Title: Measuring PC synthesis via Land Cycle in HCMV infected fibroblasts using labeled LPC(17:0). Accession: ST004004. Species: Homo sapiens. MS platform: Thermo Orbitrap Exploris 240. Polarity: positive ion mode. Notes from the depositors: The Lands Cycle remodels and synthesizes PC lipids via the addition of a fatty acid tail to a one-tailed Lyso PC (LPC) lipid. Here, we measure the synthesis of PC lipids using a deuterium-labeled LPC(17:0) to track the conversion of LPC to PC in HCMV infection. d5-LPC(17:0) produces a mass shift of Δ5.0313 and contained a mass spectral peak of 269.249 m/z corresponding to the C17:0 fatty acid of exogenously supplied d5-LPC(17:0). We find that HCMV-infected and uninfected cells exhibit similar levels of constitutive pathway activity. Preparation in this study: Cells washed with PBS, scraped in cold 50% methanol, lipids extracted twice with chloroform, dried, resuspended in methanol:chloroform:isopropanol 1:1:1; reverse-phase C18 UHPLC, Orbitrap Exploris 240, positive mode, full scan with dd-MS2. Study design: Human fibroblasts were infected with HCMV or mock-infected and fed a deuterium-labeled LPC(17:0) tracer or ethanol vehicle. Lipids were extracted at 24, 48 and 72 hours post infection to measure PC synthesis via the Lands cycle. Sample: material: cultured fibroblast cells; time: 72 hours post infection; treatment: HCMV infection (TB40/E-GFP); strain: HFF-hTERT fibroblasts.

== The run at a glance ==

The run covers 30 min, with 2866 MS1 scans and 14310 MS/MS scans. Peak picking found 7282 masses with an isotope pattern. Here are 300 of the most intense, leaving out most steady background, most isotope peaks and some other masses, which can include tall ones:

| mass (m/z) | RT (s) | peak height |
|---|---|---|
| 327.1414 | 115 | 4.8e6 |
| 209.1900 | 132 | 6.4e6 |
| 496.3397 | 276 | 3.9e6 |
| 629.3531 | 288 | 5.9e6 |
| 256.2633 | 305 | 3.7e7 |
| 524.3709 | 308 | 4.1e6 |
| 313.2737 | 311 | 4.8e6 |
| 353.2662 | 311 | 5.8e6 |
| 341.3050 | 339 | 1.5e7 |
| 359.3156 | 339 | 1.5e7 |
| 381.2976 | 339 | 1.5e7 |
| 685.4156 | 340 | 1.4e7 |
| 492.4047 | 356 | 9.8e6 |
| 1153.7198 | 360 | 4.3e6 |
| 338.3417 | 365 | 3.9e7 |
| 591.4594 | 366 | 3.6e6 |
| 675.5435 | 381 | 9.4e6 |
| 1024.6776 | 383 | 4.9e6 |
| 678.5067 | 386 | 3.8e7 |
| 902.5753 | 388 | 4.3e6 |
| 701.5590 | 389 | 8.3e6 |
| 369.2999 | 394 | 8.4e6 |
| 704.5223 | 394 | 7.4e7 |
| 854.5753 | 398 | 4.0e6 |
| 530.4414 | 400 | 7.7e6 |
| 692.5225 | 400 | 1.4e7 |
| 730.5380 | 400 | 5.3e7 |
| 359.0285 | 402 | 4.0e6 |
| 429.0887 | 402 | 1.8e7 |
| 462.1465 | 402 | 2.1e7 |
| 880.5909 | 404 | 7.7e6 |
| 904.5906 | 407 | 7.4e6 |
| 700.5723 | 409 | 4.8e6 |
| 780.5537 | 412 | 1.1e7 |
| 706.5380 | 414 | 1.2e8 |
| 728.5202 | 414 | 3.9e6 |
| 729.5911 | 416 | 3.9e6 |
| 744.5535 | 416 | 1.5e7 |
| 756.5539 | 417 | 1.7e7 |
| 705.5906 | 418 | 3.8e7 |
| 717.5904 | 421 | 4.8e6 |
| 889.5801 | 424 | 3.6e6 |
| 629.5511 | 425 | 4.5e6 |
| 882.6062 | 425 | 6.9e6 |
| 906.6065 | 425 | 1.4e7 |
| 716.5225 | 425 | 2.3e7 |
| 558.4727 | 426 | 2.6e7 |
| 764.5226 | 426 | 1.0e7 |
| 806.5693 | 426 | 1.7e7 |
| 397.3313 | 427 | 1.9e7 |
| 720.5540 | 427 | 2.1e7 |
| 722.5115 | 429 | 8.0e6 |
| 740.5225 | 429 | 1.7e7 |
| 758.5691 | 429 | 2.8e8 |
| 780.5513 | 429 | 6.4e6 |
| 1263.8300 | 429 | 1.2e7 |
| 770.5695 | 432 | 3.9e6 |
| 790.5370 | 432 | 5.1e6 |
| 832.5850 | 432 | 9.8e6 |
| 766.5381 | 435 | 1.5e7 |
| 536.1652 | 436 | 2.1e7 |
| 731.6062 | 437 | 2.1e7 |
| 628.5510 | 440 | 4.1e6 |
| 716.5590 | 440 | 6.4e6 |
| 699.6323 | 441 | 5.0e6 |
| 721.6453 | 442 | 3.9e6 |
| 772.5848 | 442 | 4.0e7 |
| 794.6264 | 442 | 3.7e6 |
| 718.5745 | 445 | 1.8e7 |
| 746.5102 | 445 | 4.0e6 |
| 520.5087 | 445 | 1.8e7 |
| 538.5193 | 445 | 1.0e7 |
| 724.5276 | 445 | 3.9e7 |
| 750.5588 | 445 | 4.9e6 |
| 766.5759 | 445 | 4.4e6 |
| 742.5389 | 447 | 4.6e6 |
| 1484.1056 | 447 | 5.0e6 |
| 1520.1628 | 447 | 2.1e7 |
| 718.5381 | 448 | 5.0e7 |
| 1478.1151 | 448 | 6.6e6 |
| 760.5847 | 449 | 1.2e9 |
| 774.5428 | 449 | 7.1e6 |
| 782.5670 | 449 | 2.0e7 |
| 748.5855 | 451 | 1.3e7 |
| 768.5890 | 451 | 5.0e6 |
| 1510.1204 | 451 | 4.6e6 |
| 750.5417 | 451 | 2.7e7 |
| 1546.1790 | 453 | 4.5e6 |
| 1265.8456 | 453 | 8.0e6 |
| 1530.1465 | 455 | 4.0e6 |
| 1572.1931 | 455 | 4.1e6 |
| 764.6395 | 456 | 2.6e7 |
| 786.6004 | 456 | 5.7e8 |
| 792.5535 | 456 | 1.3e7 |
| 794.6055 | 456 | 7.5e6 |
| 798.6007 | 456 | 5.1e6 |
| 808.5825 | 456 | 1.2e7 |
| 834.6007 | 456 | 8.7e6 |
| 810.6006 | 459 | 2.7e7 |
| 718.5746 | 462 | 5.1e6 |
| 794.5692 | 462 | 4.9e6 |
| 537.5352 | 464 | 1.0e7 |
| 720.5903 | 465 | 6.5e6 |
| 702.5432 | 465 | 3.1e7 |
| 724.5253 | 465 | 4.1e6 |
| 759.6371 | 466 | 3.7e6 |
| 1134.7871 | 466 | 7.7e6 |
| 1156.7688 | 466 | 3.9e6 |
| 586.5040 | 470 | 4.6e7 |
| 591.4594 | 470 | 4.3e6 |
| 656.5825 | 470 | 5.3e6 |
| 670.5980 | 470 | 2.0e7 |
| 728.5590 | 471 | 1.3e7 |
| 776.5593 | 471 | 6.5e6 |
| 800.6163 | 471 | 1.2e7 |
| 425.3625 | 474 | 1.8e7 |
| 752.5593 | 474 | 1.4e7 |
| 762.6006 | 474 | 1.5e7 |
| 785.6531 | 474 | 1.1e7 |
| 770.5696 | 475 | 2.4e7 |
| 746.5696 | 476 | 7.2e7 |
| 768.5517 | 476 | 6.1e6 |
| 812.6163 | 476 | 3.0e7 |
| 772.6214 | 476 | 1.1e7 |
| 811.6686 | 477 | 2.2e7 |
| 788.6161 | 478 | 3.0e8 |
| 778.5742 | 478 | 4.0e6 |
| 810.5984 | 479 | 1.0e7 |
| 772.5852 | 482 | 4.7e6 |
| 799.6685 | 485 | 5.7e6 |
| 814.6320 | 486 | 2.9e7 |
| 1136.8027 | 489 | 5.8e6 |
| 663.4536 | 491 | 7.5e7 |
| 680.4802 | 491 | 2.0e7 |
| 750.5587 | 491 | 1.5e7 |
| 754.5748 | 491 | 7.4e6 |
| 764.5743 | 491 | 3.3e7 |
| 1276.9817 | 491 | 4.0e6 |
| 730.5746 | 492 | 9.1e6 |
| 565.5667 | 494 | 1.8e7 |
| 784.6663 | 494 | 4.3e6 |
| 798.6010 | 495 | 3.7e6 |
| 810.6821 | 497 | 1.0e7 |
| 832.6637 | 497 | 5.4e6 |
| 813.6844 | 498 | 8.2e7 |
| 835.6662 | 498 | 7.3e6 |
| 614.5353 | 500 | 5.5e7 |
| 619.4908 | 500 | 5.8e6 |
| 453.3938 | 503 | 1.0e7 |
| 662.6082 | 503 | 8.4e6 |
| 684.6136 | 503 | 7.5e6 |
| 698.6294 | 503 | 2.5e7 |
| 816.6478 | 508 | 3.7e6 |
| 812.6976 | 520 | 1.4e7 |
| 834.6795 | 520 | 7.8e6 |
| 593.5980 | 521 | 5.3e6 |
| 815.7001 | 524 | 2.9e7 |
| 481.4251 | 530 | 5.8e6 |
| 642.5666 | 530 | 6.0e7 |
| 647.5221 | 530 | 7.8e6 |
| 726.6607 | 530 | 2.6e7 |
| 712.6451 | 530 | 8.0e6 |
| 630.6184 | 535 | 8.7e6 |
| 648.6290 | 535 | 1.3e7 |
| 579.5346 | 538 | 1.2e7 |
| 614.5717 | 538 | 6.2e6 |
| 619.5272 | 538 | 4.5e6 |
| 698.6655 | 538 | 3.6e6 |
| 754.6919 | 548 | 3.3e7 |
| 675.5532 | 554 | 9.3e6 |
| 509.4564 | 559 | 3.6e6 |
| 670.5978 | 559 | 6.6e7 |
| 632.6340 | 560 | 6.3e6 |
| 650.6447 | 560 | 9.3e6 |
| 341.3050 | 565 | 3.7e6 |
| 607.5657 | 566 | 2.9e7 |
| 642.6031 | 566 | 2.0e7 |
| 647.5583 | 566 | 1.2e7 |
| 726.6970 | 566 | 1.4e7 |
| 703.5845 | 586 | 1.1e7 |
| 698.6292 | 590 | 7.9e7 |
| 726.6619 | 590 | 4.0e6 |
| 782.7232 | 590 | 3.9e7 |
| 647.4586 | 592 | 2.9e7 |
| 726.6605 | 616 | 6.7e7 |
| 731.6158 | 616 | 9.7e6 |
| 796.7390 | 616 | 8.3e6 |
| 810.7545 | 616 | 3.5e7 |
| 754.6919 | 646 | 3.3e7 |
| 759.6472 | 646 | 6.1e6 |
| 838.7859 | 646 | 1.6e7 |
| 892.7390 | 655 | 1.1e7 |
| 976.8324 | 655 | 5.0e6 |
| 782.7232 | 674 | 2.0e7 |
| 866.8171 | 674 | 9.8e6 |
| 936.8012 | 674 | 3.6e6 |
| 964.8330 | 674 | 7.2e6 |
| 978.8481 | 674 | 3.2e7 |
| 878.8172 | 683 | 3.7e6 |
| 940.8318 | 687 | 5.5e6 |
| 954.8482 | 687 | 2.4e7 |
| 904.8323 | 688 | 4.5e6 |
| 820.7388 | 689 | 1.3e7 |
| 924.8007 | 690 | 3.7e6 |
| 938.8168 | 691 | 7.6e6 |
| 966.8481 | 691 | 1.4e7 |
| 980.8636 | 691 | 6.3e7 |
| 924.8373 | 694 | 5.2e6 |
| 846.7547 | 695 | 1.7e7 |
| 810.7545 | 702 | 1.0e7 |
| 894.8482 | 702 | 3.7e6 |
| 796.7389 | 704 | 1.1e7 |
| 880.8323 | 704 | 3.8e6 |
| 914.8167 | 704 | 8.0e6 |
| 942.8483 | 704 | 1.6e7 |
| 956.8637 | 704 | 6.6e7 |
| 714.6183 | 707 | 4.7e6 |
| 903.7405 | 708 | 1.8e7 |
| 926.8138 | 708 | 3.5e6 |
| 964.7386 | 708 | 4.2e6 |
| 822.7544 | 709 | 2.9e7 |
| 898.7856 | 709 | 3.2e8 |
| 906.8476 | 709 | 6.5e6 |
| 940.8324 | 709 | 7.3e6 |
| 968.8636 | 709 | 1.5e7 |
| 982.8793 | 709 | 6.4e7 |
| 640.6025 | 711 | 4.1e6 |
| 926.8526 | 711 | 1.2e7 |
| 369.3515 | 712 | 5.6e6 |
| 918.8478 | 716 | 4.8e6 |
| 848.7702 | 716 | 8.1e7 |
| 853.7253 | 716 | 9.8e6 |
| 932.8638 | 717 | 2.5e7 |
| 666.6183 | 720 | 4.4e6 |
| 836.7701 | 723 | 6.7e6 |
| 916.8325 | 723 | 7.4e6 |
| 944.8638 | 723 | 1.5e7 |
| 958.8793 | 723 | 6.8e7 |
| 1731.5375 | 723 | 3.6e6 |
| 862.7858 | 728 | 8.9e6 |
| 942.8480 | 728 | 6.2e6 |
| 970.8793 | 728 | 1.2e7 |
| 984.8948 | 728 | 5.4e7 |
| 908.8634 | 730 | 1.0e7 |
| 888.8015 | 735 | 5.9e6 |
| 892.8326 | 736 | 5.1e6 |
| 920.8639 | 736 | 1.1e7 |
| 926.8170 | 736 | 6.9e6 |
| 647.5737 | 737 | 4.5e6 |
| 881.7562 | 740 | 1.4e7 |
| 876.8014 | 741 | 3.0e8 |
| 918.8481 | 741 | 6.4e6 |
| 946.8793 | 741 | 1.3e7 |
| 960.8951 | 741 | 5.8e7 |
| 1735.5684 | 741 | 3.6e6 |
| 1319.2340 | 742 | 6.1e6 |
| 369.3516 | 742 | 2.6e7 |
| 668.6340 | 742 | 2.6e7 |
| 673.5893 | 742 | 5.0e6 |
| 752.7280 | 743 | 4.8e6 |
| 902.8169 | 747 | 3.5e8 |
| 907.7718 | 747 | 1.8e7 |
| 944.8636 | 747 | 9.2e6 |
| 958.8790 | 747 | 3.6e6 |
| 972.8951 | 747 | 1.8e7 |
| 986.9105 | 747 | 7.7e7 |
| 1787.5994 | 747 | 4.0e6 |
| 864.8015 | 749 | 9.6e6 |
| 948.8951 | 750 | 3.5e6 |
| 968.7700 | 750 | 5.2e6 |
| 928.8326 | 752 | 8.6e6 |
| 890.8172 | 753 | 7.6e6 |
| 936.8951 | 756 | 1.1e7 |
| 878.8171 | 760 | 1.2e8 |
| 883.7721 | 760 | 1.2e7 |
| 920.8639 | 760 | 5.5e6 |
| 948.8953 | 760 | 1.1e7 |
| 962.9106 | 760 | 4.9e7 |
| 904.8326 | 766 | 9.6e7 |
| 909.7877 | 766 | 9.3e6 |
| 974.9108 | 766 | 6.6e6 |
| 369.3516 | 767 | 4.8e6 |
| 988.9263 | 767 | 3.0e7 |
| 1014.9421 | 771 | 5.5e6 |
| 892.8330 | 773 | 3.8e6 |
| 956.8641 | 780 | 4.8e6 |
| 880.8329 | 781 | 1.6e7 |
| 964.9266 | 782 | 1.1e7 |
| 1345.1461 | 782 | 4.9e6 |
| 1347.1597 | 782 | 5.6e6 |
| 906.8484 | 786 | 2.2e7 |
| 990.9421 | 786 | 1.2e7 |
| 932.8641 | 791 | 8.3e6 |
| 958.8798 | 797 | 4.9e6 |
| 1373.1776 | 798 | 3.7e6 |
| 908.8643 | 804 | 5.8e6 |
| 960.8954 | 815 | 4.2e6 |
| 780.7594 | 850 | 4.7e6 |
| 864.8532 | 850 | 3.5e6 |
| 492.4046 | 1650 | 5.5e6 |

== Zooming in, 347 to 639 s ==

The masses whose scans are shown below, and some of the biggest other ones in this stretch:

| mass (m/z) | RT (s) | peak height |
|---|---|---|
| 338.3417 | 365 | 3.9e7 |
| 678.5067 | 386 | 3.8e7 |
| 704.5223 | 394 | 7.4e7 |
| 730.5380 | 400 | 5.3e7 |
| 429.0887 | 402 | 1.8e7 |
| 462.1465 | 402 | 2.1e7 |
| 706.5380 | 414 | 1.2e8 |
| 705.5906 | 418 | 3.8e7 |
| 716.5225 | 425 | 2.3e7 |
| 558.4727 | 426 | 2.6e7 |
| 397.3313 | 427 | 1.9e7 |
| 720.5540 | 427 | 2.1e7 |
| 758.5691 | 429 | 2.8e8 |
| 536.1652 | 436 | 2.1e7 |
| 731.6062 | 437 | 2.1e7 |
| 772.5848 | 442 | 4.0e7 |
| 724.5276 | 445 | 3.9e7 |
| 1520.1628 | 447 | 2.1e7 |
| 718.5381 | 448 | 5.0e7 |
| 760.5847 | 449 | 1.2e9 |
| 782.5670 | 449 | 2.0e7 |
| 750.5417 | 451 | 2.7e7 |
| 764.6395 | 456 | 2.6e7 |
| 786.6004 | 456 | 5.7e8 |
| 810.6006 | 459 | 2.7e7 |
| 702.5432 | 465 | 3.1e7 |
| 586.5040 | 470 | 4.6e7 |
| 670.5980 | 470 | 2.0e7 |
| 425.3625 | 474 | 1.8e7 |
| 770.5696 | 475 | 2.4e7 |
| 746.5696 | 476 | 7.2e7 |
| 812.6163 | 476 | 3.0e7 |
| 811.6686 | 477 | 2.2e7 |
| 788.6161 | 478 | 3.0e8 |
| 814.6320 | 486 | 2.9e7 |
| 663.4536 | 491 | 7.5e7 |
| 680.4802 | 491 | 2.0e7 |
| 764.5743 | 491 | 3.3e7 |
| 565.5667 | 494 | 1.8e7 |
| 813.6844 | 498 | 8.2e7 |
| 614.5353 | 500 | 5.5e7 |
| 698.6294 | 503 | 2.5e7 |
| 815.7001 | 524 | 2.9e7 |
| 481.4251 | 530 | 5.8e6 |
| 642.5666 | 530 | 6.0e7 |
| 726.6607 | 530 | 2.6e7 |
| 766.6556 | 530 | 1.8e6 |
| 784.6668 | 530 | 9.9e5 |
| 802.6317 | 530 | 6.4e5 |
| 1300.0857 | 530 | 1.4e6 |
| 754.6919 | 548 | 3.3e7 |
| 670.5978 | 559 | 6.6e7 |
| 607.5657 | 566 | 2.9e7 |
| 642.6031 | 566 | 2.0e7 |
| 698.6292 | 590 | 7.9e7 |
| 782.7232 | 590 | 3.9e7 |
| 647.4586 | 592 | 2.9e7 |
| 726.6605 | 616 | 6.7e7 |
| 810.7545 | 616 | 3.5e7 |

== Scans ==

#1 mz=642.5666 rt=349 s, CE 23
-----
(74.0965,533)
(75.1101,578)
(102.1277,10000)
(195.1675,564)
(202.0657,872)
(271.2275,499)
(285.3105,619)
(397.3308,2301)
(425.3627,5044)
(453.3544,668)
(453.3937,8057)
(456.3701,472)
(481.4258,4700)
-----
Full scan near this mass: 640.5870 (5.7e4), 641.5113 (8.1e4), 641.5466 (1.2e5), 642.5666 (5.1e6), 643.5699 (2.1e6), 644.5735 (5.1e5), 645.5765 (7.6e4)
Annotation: Composition C38H76NO6+; not identified further. (p = 1.00) Class: Glycerolipids.

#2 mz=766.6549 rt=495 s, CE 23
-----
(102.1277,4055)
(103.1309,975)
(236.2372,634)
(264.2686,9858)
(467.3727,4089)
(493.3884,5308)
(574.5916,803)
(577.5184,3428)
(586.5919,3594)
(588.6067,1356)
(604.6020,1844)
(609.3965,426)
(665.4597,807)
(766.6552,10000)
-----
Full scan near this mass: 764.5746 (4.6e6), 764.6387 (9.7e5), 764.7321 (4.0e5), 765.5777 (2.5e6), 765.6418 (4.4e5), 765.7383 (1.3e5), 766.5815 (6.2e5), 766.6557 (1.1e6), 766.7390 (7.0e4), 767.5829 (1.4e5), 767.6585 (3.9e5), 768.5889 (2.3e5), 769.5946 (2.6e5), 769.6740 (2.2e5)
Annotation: Mass differences fit C6H10O5 to 604.6020, C6H12O6 to 586.5919. Fragments: 493.3884 C30H53O5+, 467.3727 C28H51O5+, 264.2686 C18H34N+, 102.1277 C6H16N+. Probably HexCer 40:1;O2, C46H89NO8, as [M+H-H2O]+. (p = 0.75)

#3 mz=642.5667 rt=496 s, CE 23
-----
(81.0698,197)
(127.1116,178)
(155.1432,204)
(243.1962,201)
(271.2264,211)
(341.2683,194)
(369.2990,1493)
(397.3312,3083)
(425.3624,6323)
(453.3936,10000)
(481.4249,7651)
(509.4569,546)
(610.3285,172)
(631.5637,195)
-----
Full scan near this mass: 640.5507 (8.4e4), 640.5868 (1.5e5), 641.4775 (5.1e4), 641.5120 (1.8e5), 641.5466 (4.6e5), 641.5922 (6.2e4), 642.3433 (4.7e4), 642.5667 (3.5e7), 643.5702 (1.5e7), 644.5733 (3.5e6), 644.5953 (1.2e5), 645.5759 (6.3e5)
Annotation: Assigned ions: 481.4249 C30H57O4+, 453.3936 C28H53O4+. Ion formula probably C38H76NO6+.

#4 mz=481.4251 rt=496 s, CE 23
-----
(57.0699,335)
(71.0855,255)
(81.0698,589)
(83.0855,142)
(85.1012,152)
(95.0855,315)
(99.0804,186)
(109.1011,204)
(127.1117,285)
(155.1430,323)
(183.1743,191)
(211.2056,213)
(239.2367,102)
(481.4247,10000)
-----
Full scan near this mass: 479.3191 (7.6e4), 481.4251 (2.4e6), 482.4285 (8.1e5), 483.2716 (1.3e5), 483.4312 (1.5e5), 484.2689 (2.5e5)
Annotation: This mass peaks at the same time as that of scan 1, which has this ion among its fragments, so it may be a piece formed before the scan. Without that clue: Fragment formulas: 81.0698 C6H9+, 57.0699 C4H9+. Composition C30H57O4+; not identified further. (p = 0.99) Class: Glycerolipids.

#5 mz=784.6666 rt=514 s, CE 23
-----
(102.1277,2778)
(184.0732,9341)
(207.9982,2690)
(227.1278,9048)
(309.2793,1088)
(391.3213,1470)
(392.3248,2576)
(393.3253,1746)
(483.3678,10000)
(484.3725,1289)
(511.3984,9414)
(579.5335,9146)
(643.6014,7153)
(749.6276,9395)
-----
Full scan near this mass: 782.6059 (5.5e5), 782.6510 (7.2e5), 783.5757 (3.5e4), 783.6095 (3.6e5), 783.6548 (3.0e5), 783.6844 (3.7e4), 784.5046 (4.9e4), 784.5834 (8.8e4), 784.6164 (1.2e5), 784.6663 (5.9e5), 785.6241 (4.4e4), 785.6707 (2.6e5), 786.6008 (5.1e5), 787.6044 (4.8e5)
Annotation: Mass differences fit H2O + NH3 to 749.6276.

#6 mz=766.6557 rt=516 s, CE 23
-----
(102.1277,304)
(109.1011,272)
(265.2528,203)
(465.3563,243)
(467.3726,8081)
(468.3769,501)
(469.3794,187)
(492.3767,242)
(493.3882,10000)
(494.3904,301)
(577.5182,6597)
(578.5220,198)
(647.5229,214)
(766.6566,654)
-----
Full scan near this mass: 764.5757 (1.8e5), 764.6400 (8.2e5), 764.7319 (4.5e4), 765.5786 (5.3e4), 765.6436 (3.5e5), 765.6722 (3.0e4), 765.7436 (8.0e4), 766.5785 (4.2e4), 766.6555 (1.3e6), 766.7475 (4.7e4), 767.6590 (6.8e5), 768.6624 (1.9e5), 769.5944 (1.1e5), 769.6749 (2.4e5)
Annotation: Assigned product ions: 577.5182 C37H69O4+, 493.3882 C30H53O5+, 467.3726 C28H51O5+. Ion formula probably C46H88NO7+.

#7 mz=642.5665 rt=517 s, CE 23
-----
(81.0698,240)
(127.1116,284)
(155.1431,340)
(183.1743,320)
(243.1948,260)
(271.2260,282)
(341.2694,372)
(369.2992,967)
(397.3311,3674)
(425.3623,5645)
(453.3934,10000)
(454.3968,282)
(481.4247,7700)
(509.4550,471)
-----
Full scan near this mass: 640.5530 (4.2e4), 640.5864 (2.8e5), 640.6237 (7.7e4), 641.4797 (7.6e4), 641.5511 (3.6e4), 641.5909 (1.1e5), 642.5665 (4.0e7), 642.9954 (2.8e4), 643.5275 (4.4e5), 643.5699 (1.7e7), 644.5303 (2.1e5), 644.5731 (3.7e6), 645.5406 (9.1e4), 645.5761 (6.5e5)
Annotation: Fragment formulas: 481.4247 C30H57O4+, 453.3934 C28H53O4+, 425.3623 C26H49O4+. Ion formula probably C38H76NO6+.

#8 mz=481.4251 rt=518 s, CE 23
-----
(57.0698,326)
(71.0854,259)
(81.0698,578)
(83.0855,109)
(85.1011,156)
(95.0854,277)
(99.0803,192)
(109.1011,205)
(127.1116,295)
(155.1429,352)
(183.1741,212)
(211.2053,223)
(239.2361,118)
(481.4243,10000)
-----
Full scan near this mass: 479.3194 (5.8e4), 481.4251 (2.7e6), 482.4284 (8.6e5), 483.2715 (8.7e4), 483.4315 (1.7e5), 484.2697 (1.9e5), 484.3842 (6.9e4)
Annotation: This mass peaks at the same time as that of scan 1, which has this ion among its fragments, so it may be a piece formed before the scan. Without that clue: Peaks explained: 155.1429 C10H19O+, 81.0698 C6H9+. Composition C30H57O4+; not identified further. (p = 0.99) Class: Glycerolipids.

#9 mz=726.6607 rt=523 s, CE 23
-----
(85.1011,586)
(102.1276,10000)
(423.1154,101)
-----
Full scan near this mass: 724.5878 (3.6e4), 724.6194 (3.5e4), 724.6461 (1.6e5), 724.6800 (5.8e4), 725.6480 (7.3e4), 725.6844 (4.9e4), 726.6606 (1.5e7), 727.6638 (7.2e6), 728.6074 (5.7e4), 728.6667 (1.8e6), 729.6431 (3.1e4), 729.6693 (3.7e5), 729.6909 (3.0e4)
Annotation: Assigned product ions: 102.1276 C6H16N+, 85.1011 C6H13+. Ion formula probably C44H88NO6+. (p = 0.82)

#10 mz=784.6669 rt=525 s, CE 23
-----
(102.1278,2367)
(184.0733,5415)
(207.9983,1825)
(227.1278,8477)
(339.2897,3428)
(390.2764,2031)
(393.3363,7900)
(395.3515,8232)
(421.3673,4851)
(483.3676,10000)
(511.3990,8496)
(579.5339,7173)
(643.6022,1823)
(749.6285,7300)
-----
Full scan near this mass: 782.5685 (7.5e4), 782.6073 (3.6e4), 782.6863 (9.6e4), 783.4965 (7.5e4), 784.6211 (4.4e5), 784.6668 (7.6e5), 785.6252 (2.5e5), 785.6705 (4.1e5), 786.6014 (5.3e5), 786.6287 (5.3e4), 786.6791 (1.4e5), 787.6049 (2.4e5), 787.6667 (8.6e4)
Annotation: Mass differences fit H2O + NH3 to 749.6285.

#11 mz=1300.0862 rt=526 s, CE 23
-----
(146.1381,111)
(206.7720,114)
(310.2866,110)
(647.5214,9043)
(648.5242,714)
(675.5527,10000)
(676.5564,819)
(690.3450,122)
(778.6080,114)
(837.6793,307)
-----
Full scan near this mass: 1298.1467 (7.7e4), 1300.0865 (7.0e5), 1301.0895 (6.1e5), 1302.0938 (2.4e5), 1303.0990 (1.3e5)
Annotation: Ion formula probably C78H148NaO12+. This ion alone may not settle the call. Some main peaks are unassigned, so the spectrum may be mixed.

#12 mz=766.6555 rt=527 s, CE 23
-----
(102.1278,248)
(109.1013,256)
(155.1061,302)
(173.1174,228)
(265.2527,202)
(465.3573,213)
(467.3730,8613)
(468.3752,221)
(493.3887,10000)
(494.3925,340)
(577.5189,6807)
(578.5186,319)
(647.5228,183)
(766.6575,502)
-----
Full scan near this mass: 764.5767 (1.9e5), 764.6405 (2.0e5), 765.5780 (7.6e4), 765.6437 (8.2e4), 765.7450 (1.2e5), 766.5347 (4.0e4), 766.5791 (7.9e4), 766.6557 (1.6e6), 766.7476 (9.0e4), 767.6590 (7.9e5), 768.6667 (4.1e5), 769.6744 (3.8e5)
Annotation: Fragments: 493.3887 C30H53O5+, 467.3730 C28H51O5+. Ion formula probably C46H88NO7+.

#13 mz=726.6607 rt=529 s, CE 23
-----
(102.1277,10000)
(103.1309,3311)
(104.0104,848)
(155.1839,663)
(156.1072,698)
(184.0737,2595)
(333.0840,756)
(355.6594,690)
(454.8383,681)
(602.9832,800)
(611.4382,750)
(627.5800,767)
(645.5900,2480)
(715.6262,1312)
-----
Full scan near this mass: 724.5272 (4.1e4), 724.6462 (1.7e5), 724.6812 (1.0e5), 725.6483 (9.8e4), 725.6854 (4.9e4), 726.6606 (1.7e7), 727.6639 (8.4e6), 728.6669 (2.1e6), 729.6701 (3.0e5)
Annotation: Ion formula probably C44H88NO6+. (p = 0.87)

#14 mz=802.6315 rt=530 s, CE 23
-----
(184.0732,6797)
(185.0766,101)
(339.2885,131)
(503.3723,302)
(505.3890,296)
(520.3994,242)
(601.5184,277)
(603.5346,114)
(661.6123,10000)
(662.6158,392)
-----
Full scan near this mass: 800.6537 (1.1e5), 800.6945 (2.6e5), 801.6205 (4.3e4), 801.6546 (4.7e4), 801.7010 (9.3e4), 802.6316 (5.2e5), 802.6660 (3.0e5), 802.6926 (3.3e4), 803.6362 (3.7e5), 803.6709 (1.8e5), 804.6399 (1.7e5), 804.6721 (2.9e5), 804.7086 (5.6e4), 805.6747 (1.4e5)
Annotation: Fragments: 661.6123 C43H81O4+, 184.0732 C5H15NO4P+. Composition C45H89NO8P+; not identified further. (p = 0.99) Class: Glycerophospholipids.

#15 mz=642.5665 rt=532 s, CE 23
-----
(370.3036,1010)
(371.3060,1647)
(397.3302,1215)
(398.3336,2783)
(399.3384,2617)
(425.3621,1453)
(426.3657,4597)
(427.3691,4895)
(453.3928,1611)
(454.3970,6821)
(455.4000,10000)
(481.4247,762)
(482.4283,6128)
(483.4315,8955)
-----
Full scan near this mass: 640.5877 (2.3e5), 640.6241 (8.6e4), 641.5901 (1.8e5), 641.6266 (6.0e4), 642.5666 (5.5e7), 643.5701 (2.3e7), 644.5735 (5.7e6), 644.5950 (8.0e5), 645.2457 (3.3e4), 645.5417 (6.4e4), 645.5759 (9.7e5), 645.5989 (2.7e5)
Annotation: Composition C38H76NO6+; not identified further. This scan alone may not settle the call.

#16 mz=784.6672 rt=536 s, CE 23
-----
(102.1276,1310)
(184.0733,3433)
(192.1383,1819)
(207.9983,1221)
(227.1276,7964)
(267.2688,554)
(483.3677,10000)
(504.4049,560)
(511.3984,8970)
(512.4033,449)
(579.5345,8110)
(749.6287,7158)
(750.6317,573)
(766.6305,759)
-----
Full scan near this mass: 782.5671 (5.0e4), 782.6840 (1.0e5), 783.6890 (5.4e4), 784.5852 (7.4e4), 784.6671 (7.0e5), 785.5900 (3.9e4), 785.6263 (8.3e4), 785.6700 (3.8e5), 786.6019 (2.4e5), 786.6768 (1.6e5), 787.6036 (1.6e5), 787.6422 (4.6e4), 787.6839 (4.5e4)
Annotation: Mass differences fit H2O + NH3 to 749.6287.

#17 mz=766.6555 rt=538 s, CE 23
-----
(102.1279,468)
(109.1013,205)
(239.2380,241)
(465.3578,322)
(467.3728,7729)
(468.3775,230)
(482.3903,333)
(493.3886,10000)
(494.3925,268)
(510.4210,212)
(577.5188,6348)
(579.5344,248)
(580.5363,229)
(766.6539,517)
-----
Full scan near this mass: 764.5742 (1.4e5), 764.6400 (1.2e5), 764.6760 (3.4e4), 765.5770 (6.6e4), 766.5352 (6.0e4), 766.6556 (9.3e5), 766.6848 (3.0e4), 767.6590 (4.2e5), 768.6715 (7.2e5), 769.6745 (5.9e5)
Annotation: Fragments: 577.5188 C37H69O4+, 493.3886 C30H53O5+, 467.3728 C28H51O5+. Ion formula probably C46H88NO7+.

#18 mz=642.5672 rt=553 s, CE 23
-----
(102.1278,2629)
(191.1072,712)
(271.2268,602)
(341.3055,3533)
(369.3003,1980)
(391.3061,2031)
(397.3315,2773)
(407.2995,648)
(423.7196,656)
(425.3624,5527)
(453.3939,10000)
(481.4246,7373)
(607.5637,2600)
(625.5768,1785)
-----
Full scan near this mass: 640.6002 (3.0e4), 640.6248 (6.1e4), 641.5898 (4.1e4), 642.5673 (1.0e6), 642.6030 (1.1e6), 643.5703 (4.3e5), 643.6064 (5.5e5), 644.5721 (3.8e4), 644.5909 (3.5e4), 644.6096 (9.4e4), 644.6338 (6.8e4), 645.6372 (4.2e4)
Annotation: Assigned product ions: 481.4246 C30H57O4+, 453.3939 C28H53O4+, 425.3624 C26H49O4+, 341.3055 C21H41O3+. Composition C38H76NO6+; not identified further. (p = 0.96) Class: Glycerolipids.

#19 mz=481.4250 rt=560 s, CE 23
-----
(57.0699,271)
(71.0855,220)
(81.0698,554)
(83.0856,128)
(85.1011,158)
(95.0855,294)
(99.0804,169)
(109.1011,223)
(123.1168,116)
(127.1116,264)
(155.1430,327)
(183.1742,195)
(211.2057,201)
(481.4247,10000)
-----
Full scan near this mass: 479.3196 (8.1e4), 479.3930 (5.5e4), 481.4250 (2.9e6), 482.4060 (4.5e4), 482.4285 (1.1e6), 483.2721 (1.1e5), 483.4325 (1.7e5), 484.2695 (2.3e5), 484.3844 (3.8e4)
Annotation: This mass peaks at the same time as that of scan 1, which has this ion among its fragments, so it may be a piece formed before the scan. Without that clue: Fragment formulas: 155.1430 C10H19O+, 95.0855 C7H11+, 81.0698 C6H9+, 57.0699 C4H9+. Composition C30H57O4+; not identified further. (p = 0.99) Class: Glycerolipids. Possibly formed in the source.

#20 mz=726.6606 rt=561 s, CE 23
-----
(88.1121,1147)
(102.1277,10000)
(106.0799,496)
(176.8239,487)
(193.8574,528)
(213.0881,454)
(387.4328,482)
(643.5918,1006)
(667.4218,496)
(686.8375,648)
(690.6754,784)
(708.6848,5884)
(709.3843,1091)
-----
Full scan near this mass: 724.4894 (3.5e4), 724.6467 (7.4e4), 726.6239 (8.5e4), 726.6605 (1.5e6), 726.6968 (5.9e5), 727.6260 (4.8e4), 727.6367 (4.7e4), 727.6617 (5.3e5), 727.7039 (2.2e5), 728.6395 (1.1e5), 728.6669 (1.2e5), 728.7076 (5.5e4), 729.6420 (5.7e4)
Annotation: Ion formula probably C44H88NO6+. (p = 0.80)

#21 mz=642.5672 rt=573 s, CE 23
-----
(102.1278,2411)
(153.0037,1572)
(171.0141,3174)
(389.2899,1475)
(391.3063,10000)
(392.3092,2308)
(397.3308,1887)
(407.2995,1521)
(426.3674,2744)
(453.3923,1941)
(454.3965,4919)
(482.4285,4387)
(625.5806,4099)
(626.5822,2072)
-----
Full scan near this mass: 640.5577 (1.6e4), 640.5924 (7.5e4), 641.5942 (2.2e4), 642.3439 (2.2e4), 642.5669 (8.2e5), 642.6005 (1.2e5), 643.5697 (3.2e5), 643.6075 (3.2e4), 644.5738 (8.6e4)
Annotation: Composition C38H76NO6+; not identified further. This scan alone may not settle the call. Some main peaks are unassigned, so the spectrum may be mixed.

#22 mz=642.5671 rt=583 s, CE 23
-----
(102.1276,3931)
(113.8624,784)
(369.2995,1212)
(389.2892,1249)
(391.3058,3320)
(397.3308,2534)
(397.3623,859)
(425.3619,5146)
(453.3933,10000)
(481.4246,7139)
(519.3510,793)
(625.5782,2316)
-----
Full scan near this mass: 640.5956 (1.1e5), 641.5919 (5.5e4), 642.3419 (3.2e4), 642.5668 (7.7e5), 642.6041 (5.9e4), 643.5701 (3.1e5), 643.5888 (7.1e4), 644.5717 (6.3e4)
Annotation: Assigned product ions: 481.4246 C30H57O4+, 453.3933 C28H53O4+, 425.3619 C26H49O4+, 391.3058 C21H43O6+. Composition C38H76NO6+; not identified further. (p = 0.99) Class: Glycerolipids.

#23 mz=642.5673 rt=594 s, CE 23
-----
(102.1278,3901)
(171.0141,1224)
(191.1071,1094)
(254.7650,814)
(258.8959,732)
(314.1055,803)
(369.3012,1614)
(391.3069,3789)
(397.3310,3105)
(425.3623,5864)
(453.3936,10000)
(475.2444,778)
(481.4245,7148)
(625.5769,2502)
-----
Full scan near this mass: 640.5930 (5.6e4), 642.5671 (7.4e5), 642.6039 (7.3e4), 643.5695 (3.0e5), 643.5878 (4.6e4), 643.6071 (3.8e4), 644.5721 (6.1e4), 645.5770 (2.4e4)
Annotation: Assigned product ions: 481.4245 C30H57O4+, 453.3936 C28H53O4+, 425.3623 C26H49O4+. Composition C38H76NO6+; not identified further. (p = 1.00) Class: Glycerolipids.

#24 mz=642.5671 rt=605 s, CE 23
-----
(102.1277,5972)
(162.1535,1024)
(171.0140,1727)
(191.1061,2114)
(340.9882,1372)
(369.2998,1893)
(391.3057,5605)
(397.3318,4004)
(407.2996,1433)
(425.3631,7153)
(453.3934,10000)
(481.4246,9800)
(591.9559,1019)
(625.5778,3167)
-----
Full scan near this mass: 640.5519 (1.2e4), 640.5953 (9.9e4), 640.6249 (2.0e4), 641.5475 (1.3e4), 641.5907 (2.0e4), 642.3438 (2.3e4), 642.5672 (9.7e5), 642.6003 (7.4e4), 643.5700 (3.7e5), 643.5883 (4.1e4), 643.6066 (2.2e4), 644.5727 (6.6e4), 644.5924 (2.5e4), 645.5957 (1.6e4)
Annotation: Assigned product ions: 481.4246 C30H57O4+, 453.3934 C28H53O4+, 425.3631 C26H49O4+, 391.3057 C21H43O6+. Composition C38H76NO6+; not identified further. (p = 1.00) Class: Glycerolipids.

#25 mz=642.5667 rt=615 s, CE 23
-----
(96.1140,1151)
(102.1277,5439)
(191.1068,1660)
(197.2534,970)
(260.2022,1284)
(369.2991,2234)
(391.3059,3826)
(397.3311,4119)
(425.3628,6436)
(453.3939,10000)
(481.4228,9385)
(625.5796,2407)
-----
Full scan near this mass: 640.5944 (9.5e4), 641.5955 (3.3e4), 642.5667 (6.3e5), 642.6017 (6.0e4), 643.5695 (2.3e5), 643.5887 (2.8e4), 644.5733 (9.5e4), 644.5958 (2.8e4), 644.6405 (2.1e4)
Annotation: Peaks explained: 453.3939 C28H53O4+, 425.3628 C26H49O4+, 397.3311 C24H45O4+. Composition C38H76NO6+; not identified further. (p = 0.99) Class: Glycerolipids.

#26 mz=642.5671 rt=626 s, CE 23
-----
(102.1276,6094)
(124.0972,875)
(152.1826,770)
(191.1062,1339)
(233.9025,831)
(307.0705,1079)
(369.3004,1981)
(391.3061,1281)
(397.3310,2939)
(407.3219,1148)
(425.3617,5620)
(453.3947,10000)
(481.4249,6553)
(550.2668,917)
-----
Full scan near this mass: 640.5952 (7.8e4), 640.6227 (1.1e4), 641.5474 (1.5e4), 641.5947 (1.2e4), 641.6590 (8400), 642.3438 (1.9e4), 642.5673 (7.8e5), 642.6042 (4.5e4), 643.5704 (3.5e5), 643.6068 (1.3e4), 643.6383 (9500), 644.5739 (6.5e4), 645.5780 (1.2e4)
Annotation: Assigned product ions: 481.4249 C30H57O4+, 453.3947 C28H53O4+, 425.3617 C26H49O4+, 397.3310 C24H45O4+. Composition C38H76NO6+; not identified further. (p = 1.00) Class: Glycerolipids.

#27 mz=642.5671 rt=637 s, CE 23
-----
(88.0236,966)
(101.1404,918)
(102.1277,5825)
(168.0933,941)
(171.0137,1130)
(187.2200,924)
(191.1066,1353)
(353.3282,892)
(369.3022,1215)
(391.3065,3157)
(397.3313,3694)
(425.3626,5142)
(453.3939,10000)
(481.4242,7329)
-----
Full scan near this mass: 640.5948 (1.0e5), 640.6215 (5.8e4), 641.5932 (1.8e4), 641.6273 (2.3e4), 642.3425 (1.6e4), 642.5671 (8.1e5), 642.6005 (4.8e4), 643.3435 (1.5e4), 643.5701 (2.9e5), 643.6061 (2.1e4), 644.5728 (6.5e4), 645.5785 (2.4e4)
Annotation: Fragments: 481.4242 C30H57O4+, 453.3939 C28H53O4+, 425.3626 C26H49O4+, 397.3313 C24H45O4+, 191.1066 C12H15O2+. Composition C38H76NO6+; not identified further. (p = 1.00) Class: Glycerolipids.

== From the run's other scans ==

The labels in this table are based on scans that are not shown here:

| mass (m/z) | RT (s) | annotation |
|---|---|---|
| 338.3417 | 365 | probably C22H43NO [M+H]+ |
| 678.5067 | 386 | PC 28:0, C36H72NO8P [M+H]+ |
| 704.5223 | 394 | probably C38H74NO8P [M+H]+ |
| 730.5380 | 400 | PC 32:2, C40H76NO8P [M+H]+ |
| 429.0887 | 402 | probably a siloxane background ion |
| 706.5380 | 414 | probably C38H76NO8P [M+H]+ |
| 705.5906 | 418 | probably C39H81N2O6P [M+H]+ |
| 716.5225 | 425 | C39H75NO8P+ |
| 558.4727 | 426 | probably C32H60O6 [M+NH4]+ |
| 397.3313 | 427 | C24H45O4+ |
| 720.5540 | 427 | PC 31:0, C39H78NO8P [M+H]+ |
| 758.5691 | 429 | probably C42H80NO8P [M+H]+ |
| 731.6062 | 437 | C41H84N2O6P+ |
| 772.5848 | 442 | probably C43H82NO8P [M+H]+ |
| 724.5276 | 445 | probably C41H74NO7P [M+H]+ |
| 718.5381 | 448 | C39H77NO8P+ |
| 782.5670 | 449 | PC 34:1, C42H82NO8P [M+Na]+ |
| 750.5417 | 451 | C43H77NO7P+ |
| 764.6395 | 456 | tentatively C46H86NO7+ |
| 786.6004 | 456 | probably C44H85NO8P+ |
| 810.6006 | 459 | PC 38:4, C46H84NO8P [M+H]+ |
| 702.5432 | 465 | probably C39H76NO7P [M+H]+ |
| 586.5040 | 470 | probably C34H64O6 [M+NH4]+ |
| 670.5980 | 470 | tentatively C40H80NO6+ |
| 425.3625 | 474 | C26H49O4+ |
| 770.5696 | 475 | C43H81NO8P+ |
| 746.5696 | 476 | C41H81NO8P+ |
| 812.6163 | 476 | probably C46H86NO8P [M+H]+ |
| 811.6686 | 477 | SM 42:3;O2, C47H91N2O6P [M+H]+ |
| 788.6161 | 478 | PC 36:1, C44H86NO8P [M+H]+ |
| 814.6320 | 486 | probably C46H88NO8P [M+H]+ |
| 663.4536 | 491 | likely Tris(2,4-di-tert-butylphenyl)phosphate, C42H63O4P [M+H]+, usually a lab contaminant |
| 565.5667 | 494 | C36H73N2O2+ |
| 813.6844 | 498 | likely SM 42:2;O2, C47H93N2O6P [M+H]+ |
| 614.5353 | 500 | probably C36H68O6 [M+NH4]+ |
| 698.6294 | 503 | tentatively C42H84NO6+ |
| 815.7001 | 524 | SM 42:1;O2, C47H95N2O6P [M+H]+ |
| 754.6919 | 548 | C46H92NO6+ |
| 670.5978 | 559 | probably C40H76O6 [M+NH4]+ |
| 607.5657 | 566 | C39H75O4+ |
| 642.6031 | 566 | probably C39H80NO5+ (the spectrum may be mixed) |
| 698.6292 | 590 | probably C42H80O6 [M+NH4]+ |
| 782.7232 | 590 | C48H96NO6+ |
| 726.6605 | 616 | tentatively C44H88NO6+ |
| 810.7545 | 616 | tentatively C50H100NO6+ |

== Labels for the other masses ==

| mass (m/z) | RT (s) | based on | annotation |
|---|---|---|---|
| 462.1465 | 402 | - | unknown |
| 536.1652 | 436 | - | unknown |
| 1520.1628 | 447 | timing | probably [2M+H]+ of the molecule that gives 782.5670 (PC 34:1) |
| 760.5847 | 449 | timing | probably [M+H]+ of the molecule that gives 782.5670 (PC 34:1) |
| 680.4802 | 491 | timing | probably [M+NH4]+ of the molecule that gives 663.4536 (likely Tris(2,4-di-tert-butylphenyl)phosphate), usually a lab contaminant |
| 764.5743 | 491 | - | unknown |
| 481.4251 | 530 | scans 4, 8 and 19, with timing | C30H57O4+, probably an in-source fragment of the molecule that gives 642.5666 (C38H76NO6+) |
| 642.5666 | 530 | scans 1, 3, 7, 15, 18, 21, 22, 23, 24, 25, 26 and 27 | C38H76NO6+ |
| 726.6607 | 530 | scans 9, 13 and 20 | tentatively C44H88NO6+ |
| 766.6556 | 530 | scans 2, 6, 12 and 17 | likely HexCer 40:1;O2, C46H89NO8 [M+H-H2O]+ |
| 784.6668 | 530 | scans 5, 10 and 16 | unknown |
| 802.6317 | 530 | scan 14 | C45H89NO8P+ |
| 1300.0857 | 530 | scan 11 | tentatively C78H148NaO12+ (the spectrum may be mixed) |
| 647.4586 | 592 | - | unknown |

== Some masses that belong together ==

- At 449 s, 3 masses probably come from one molecule, PC 34:1 (C42H82NO8P): 782.5670 [M+Na]+, 760.5847 [M+H]+ and 1520.1628 [2M+H]+.
- At 491 s, 2 masses probably come from one molecule, likely Tris(2,4-di-tert-butylphenyl)phosphate (C42H63O4P), usually a lab contaminant: 663.4536 [M+H]+ and 680.4802 [M+NH4]+.